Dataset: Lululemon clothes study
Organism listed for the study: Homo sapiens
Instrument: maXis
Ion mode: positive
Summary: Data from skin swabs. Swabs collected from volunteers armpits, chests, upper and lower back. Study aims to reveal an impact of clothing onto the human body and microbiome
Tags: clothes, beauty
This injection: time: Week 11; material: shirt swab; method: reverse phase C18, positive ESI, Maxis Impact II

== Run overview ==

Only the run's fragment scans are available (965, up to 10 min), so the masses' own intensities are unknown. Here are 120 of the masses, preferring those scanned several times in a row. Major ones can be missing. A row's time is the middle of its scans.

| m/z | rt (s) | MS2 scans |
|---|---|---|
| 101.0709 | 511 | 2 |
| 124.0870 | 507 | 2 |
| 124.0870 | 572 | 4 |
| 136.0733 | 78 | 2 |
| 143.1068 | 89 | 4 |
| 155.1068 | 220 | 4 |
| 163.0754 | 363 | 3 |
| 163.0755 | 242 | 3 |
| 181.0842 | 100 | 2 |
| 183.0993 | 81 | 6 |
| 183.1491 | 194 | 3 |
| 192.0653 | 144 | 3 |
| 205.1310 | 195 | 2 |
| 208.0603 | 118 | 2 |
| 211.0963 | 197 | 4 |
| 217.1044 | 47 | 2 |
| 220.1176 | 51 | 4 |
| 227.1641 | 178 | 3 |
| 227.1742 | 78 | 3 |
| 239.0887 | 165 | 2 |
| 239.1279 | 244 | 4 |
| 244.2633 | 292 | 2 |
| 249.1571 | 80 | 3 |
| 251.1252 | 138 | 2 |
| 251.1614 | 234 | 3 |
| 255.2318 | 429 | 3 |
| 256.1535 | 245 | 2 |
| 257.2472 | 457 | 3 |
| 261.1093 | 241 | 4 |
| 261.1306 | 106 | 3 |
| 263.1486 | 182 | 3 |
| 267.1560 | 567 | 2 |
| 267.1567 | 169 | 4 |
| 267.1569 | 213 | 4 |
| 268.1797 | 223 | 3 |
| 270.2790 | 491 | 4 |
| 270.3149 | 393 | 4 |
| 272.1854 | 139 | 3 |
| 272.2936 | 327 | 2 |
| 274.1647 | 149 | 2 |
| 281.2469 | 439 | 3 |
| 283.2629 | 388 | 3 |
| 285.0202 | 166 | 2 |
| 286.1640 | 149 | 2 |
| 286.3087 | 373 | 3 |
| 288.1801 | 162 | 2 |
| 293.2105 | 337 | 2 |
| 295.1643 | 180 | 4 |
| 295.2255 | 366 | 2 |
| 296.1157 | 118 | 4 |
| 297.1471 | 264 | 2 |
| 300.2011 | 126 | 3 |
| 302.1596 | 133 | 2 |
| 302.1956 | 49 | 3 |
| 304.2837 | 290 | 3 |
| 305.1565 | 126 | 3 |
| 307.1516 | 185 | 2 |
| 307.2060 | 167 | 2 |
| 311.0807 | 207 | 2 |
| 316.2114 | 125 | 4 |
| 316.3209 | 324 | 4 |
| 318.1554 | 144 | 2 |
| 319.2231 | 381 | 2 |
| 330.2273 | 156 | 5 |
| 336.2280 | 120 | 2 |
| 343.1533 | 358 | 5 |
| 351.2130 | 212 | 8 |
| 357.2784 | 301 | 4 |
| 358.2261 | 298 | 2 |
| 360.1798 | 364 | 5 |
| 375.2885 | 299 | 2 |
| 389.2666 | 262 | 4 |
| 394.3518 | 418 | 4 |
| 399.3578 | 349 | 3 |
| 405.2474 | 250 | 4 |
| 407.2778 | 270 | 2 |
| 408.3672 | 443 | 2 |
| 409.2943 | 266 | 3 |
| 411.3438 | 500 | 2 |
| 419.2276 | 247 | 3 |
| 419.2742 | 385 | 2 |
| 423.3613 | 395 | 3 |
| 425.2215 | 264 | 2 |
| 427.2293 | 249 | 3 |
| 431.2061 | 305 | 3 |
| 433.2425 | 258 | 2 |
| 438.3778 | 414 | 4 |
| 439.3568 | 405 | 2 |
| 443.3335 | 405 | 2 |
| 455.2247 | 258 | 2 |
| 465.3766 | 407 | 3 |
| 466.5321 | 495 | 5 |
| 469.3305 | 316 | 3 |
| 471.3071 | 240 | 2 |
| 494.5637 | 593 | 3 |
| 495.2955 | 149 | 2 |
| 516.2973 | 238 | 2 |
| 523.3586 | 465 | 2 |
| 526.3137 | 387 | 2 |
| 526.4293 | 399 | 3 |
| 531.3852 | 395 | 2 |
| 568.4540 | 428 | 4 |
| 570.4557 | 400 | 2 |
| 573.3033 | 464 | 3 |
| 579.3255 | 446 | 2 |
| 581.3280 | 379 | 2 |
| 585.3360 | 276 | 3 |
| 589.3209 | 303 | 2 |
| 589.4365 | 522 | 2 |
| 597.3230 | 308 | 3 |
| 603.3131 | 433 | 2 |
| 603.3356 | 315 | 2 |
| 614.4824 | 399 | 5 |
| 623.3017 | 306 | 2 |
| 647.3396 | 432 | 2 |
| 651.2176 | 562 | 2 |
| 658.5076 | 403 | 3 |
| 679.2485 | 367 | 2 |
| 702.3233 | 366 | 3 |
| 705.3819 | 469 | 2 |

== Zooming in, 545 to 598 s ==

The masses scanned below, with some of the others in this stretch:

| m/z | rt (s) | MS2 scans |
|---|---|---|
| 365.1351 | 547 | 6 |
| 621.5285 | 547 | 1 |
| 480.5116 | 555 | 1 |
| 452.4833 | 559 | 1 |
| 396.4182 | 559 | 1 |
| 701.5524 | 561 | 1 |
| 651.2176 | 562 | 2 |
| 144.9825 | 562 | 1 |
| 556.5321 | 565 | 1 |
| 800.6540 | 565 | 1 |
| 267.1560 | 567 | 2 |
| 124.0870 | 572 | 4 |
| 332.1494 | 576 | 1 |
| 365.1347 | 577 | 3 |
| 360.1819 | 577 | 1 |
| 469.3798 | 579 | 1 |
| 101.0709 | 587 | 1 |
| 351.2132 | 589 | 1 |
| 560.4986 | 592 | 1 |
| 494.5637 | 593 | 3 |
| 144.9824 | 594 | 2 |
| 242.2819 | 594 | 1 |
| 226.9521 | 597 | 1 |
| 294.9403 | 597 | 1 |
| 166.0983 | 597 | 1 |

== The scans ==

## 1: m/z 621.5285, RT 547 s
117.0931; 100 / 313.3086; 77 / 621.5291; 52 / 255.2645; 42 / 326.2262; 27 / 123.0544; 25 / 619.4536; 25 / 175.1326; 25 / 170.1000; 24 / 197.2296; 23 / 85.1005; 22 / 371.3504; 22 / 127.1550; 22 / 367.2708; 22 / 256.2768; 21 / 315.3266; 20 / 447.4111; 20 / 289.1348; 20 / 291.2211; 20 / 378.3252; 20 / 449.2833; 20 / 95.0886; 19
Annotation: Fragments with one fitting formula: 85.1005 C6H13+. Formula: undetermined. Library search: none.

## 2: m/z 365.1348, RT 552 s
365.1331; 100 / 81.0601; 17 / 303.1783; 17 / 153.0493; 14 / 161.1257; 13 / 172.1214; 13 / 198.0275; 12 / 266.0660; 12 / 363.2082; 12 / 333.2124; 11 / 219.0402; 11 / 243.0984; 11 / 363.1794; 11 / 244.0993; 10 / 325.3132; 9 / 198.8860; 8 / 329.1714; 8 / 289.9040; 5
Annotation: Best ion formula, uncertain: C20H22NaO5+. Another ion of the same compound would help confirm this.

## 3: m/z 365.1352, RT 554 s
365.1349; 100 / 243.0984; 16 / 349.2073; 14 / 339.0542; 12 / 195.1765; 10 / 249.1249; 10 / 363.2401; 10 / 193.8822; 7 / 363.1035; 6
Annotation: Best ion formula, uncertain: C20H22NaO5+. Another ion of the same compound would help confirm this.

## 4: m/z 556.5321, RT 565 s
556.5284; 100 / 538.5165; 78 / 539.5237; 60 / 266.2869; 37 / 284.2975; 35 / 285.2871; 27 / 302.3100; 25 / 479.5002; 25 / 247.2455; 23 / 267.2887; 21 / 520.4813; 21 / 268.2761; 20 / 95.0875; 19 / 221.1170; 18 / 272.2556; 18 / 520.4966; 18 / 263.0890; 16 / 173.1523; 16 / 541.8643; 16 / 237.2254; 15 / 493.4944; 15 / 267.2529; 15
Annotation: Tentatively the lipid Cer 34:0;O3 (C34H69NO4, [M+H]+).

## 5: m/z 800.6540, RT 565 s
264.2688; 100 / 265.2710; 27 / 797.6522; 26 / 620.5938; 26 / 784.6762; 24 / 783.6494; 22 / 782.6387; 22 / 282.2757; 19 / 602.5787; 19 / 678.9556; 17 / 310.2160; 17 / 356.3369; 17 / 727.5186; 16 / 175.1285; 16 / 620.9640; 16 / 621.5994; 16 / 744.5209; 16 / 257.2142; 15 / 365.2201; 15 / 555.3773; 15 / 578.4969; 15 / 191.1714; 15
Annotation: Mass differences fit H2O to 782.6387, C6H12O6 to 620.5938. Formula: undetermined. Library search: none.

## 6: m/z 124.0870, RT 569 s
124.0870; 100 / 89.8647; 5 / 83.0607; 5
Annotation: Ion formula C6H10N3+; adduct and structure open. This scan alone may not settle the call.

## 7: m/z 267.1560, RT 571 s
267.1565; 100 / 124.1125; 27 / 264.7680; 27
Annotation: Best ion formula, uncertain: C15H23O4+. This scan alone may not settle the call.

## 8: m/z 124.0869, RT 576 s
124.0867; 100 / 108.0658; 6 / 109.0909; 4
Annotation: Best ion formula, uncertain: C6H10N3+. This scan alone may not settle the call.

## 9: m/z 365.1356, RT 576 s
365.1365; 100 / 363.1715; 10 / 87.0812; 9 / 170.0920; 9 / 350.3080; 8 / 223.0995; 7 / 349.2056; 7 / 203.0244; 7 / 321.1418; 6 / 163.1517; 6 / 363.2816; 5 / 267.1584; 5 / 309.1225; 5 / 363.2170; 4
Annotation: Best ion formula, uncertain: C20H22NaO5+. Another ion of the same compound would help confirm this.

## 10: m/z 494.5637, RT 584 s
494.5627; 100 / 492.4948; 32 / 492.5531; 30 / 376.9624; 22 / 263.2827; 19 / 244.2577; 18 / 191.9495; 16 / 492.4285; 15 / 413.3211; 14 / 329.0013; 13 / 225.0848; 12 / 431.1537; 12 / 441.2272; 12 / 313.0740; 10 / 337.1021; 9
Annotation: Best ion formula, uncertain: C34H72N+. This scan alone may not settle the call. Some main peaks are unassigned, so the spectrum may be mixed.

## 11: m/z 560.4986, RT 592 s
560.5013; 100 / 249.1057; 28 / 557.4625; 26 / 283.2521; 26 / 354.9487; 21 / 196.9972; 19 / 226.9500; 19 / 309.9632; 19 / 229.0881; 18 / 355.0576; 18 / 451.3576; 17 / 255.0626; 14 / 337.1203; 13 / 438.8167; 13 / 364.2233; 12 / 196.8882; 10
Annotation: Ion formula C34H67NNaO3+; adduct and structure open. Another ion of the same compound would help confirm this.

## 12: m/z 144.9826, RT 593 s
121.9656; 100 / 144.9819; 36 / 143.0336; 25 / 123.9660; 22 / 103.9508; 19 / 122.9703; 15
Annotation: Best ion formula, uncertain: C5H2N2NaS+. This scan alone may not settle the call. Some main peaks are unassigned, so the spectrum may be mixed.

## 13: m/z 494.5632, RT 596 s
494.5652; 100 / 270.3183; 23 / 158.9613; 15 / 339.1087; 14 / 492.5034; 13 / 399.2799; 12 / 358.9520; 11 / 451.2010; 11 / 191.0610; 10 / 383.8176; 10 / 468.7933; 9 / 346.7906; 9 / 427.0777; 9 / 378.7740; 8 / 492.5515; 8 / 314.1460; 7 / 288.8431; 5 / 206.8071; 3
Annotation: Best ion formula, uncertain: C34H72N+. This scan alone may not settle the call.

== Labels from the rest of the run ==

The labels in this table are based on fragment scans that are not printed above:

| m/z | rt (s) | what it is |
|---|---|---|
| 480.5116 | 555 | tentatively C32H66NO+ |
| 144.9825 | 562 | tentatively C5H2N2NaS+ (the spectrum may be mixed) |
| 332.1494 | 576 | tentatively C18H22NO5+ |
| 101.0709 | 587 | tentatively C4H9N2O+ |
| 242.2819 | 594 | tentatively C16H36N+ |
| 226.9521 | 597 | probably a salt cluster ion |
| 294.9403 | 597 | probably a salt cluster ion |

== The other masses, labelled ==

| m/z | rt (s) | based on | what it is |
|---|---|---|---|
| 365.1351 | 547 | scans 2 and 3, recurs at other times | tentatively C20H22NaO5+ (perhaps background, or a peak's tail) |
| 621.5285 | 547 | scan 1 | unlabelled |
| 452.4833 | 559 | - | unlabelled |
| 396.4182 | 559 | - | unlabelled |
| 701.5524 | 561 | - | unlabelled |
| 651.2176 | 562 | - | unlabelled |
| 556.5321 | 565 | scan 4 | tentatively Cer 34:0;O3, C34H69NO4 [M+H]+ |
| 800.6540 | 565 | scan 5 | unlabelled |
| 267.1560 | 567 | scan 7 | tentatively C15H23O4+ |
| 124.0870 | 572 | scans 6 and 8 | probably C6H10N3+ |
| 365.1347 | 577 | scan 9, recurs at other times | tentatively C20H22NaO5+ (perhaps background, or a peak's tail) |
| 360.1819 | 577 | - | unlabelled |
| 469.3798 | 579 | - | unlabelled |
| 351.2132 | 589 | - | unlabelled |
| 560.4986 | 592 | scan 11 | probably C34H67NNaO3+ |
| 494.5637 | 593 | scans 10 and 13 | tentatively C34H72N+ (the spectrum may be mixed) |
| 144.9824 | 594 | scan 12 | tentatively C5H2N2NaS+ (the spectrum may be mixed) |
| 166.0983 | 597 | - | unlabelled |